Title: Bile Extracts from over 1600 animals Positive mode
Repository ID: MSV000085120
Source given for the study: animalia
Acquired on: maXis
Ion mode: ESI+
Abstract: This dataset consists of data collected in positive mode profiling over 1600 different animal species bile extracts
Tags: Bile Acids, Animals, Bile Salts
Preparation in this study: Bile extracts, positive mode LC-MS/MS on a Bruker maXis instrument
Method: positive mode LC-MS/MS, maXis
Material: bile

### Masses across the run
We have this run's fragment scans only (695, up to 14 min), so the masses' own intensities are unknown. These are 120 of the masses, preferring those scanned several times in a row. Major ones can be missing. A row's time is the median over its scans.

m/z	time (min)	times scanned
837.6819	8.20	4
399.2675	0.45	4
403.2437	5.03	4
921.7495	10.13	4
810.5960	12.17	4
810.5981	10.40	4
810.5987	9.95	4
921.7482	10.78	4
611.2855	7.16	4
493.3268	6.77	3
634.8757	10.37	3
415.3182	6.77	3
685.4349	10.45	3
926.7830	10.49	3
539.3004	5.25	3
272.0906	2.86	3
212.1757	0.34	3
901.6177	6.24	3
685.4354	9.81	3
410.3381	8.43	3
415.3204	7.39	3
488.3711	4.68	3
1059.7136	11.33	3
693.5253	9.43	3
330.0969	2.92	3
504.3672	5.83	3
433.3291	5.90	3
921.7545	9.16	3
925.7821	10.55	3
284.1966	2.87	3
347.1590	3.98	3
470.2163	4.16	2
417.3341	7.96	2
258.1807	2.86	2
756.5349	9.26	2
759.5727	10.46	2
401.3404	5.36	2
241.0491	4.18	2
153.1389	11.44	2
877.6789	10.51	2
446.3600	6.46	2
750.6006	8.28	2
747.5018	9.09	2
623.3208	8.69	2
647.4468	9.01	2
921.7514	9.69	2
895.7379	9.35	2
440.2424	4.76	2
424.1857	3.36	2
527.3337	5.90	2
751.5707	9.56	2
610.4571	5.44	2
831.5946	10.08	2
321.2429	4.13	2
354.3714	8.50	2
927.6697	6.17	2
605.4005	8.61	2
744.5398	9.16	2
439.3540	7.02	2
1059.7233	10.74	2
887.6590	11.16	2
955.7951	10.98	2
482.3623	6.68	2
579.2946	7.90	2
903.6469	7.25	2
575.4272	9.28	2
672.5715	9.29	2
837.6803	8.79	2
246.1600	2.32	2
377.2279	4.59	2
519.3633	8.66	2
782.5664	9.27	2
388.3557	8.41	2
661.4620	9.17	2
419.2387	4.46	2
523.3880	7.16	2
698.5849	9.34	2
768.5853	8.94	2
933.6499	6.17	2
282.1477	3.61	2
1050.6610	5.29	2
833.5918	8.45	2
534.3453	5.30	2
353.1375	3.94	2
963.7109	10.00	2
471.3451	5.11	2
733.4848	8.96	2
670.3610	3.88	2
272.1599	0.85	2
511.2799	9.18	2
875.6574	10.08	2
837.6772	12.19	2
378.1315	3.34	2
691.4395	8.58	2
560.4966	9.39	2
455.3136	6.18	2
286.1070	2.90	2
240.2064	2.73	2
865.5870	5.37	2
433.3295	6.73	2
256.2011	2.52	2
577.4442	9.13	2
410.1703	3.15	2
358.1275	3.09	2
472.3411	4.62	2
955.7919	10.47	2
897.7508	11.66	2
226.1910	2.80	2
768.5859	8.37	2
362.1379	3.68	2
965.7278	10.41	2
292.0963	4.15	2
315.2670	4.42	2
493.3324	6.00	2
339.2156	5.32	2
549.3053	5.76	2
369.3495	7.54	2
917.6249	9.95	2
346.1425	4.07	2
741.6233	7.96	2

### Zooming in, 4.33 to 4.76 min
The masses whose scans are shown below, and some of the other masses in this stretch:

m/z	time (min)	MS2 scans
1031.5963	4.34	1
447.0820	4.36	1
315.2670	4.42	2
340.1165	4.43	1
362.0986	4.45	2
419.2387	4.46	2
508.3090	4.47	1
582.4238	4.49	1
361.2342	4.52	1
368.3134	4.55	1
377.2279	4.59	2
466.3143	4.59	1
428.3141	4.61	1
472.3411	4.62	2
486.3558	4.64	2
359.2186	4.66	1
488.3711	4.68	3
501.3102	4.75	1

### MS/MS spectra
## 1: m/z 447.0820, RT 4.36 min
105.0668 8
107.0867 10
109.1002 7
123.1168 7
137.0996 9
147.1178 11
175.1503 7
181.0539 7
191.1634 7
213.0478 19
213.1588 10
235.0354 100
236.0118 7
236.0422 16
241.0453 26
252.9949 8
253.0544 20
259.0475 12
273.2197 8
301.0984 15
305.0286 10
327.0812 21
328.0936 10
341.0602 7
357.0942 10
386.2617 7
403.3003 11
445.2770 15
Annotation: Likely urolithin B, O=c1oc2cc(O)ccc2c2ccccc12 (C13H8O3, [2M+Na]+). Confidence 0.71. Likely class: Coumarins and derivatives. This ion alone may not settle the call.
Peak formulas, by exact mass:
- 235.0354 C13H8NaO3+

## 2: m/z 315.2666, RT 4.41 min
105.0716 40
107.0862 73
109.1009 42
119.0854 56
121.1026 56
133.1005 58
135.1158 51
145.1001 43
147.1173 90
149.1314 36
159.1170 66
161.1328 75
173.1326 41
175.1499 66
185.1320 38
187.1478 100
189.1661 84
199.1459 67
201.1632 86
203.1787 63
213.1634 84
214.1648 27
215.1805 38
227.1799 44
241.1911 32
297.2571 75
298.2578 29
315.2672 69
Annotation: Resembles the [M+H-2H2O]+ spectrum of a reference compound (CC(CCCO)C1CCC2C3C(O)CC4CC(O)CCC4(C)C3CC(O)C12C, m/z 359.2945); the precursor differs by -C2H4O. Ion formula C22H35O+. Treat the relationship as a lead only.
Peak formulas, by exact mass:
- 107.0862 C8H11+
- 109.1009 C8H13+
- 119.0854 C9H11+
- 133.1005 C10H13+
- 135.1158 C10H15+
- 145.1001 C11H13+
- 147.1173 C11H15+
- 149.1314 C11H17+
- 159.1170 C12H15+
- 161.1328 C12H17+
- 173.1326 C13H17+
- 185.1320 C14H17+
- 187.1478 C14H19+
- 199.1459 C15H19+
- 201.1632 C15H21+
- 203.1787 C15H23+
- 213.1634 C16H21+
- 215.1805 C16H23+
- 227.1799 C17H23+
- 297.2571 C22H33+
- 315.2672 precursor

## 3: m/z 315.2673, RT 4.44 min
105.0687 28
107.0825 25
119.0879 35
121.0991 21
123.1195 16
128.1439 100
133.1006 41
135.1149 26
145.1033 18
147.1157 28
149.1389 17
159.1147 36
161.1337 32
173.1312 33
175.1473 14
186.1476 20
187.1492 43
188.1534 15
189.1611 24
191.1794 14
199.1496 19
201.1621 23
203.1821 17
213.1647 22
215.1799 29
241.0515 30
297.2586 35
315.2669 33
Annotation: Composition C22H35O+; not identified further. This scan alone may not settle the call. Much of the strong signal is not assigned to this ion.

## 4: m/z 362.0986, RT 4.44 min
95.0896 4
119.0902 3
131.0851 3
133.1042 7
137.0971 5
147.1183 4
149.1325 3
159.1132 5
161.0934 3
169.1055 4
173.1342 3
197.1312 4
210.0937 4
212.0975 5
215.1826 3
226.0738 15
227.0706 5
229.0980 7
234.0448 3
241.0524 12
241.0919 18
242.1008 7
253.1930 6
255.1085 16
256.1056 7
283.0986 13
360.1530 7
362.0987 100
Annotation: Small ions: 149.1325 C11H17+, 137.0971 C9H13O+, 131.0851 C10H11+. No confident formula. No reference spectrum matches.

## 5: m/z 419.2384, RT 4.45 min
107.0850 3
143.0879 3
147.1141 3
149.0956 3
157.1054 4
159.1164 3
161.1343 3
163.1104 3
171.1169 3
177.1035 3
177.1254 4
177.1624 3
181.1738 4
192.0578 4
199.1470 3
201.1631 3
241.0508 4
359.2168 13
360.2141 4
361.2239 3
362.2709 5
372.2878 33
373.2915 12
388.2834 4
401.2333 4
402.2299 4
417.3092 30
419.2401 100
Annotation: Best ion formula, uncertain: C22H36NaO6+. This scan alone may not settle the call.

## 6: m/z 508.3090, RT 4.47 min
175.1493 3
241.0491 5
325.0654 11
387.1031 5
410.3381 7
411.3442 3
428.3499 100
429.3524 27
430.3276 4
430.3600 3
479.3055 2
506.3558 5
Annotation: Best ion formula, uncertain: C28H46NO5S+. Confidence 0.52.
Peak formulas, by exact mass:
- 241.0491 C14H9O4+
- 428.3499 C28H46NO2+

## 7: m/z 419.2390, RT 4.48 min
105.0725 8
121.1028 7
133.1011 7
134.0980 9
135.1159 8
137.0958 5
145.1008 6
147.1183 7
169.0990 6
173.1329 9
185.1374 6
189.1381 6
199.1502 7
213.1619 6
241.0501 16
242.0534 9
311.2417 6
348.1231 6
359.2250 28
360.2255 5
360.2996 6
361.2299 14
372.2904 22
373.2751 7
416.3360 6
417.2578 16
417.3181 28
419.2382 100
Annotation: Best ion formula, uncertain: C22H36NaO6+. This scan alone may not settle the call.

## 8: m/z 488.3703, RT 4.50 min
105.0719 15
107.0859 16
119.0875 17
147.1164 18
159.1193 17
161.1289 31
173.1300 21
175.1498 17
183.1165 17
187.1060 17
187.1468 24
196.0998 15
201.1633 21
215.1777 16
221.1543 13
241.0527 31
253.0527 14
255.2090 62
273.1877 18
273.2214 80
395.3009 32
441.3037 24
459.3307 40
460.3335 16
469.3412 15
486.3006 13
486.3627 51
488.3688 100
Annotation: Best ion formula, uncertain: C30H50NO4+. Confidence 0.80.
Peak formulas, by exact mass:
- 107.0859 C8H11+
- 147.1164 C11H15+
- 183.1165 C14H15+
- 187.1468 C14H19+
- 201.1633 C15H21+
- 215.1777 C16H23+
- 221.1543 C14H21O2+
- 255.2090 C19H27+
- 273.2214 C19H29O+

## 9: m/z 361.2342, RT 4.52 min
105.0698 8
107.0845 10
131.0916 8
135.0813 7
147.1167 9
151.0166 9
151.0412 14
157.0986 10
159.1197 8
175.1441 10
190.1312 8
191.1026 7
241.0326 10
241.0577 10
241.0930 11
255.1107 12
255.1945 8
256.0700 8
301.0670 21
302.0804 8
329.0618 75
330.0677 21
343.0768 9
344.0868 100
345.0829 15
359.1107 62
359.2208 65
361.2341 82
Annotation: Small ions: 147.1167 C11H15+, 105.0698 C8H9+. No confident formula. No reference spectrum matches.

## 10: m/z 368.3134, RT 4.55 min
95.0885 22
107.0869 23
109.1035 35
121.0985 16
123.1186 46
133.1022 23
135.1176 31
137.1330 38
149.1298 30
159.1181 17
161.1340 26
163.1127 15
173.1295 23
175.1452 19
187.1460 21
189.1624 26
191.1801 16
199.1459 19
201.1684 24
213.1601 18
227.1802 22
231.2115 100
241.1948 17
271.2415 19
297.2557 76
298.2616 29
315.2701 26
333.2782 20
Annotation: Best ion formula, uncertain: C22H42NO3+. This spectrum alone may not be enough to confirm it. Much of the strong signal is not assigned to this ion.

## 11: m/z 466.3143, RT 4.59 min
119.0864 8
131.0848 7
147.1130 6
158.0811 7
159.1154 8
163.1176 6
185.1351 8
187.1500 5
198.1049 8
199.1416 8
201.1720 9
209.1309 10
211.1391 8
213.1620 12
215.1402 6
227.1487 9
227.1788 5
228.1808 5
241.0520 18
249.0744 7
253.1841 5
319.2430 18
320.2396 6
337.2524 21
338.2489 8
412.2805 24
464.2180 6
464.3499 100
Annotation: Composition C26H44NO6+; not identified further.

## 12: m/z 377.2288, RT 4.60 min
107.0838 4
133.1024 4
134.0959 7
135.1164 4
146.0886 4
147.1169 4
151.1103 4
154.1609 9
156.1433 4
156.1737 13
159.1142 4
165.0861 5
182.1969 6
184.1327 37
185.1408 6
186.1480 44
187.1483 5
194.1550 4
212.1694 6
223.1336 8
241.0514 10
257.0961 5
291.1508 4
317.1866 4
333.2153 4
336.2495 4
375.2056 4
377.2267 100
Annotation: Small ions: 156.1737 C10H22N+, 147.1169 C11H15+, 135.1164 C10H15+. No confident formula. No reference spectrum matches.

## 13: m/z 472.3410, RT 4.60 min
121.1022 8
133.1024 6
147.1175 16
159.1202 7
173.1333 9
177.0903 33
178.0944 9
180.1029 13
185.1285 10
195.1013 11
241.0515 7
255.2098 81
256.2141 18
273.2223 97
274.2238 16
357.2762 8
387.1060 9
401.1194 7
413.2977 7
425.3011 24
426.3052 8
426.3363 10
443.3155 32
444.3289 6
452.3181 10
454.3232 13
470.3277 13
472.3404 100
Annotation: Best ion formula, uncertain: C29H46NO4+. Confidence 0.71.
Peak formulas, by exact mass:
- 121.1022 C9H13+
- 147.1175 C11H15+
- 173.1333 C13H17+
- 177.0903 C11H13O2+
- 180.1029 C10H14NO2+
- 195.1013 C11H15O3+
- 255.2098 C19H27+
- 273.2223 C19H29O+
- 357.2762 C24H37O2+
- 425.3011 C28H41O3+
- 426.3363 C28H44NO2+
- 443.3155 C28H43O4+
- 472.3404 precursor

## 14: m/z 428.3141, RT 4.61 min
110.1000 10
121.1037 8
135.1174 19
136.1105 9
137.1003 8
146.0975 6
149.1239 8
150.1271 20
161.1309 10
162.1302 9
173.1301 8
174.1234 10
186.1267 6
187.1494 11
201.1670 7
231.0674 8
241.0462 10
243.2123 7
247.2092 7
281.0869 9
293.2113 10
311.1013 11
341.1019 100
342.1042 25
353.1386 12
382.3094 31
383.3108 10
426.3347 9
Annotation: Best ion formula, uncertain: C27H42NO3+. This scan alone may not settle the call.

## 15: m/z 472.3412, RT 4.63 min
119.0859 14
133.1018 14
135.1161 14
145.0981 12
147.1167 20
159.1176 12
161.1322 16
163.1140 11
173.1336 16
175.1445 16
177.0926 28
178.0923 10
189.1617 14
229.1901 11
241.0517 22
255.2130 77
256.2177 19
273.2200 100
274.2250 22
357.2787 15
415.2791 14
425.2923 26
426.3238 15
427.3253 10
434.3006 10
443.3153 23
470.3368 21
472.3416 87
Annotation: Best ion formula, uncertain: C29H46NO4+. This scan alone may not settle the call.

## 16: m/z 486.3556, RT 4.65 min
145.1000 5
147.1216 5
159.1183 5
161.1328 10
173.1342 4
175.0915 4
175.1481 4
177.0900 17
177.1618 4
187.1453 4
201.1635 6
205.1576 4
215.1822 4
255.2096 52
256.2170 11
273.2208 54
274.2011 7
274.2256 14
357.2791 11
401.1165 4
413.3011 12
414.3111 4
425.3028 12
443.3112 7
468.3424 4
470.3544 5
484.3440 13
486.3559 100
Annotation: Tentative formulas, best first: C30H48NO4+, score 0.90. Under C30H48NO4+: assigned ions: 468.3424 C30H46NO3+, 443.3112 C28H43O4+, 425.3028 C28H41O3+, 413.3011 C27H41O3+, 357.2791 C24H37O2+, 274.2011 C14H28NO4+, 273.2208 C19H29O+, 255.2096 C19H27+, 205.1576 C14H21O+, 201.1635 C15H21+, 177.1618 C13H21+, 177.0900 C11H13O2+, 175.1481 C13H19+, 161.1328 C12H17+, 145.1000 C11H13+. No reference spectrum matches.

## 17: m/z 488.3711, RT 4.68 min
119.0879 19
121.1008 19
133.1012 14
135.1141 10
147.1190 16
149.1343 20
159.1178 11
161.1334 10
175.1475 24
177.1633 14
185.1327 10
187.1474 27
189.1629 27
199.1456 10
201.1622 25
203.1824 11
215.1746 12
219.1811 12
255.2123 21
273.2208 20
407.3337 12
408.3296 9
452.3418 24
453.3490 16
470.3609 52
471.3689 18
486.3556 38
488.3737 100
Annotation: Composition C30H50NO4+; not identified further. Confidence 1.00.
Structure candidates, most likely first:
- Gypsogenin, CC1(C)CCC2(C(=O)O)CCC3(C)C(=CCC4C5(C)CCC(O)C(C)(C=O)C5CCC43C)C2C1 as [M+NH4]+ 0.20
- CC1(C)CCC2(C(N)=O)CCC3(C)C(=CCC4C5(C)CC(O)C(O)C(C)(CO)C5CCC43C)C2C1 as [M+H]+ 0.13
- none of these 0.67
Peak formulas, by exact mass:
- 121.1008 C9H13+
- 133.1012 C10H13+
- 159.1178 C12H15+
- 161.1334 C12H17+
- 175.1475 C13H19+
- 177.1633 C13H21+
- 185.1327 C14H17+
- 187.1474 C14H19+
- 189.1629 C14H21+
- 201.1622 C15H21+
- 255.2123 C19H27+
- 273.2208 C19H29O+
- 470.3609 C30H48NO3+
- 488.3737 precursor

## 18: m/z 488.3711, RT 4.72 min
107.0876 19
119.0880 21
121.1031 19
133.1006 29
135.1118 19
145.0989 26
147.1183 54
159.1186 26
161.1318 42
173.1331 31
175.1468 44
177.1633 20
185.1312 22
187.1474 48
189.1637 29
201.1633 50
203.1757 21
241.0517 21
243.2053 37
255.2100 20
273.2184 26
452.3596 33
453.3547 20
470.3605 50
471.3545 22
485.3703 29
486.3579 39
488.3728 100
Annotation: Best ion formula, uncertain: C30H50NO4+. Confidence 0.86.
Peak formulas, by exact mass:
- 133.1006 C10H13+
- 161.1318 C12H17+
- 173.1331 C13H17+
- 175.1468 C13H19+
- 177.1633 C13H21+
- 185.1312 C14H17+
- 187.1474 C14H19+
- 189.1637 C14H21+
- 201.1633 C15H21+
- 255.2100 C19H27+
- 273.2184 C19H29O+
- 470.3605 C30H48NO3+
- 488.3728 precursor

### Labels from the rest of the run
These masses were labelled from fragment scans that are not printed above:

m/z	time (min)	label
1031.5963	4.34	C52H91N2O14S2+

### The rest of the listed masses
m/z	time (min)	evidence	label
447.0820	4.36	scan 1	likely urolithin B, C13H8O3 [2M+Na]+
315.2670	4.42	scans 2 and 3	C22H35O+
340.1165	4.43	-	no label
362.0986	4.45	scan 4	no label
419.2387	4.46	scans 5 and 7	tentatively C22H36NaO6+
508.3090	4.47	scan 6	tentatively C28H46NO5S+
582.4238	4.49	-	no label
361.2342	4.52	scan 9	no label
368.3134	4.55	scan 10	tentatively C22H42NO3+ (the spectrum may be mixed)
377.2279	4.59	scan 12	no label
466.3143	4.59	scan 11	probably C26H44NO6+
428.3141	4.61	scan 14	tentatively C27H42NO3+
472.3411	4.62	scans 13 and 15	tentatively C29H46NO4+
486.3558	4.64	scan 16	no label
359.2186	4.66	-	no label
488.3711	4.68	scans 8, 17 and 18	tentatively C30H50NO4+
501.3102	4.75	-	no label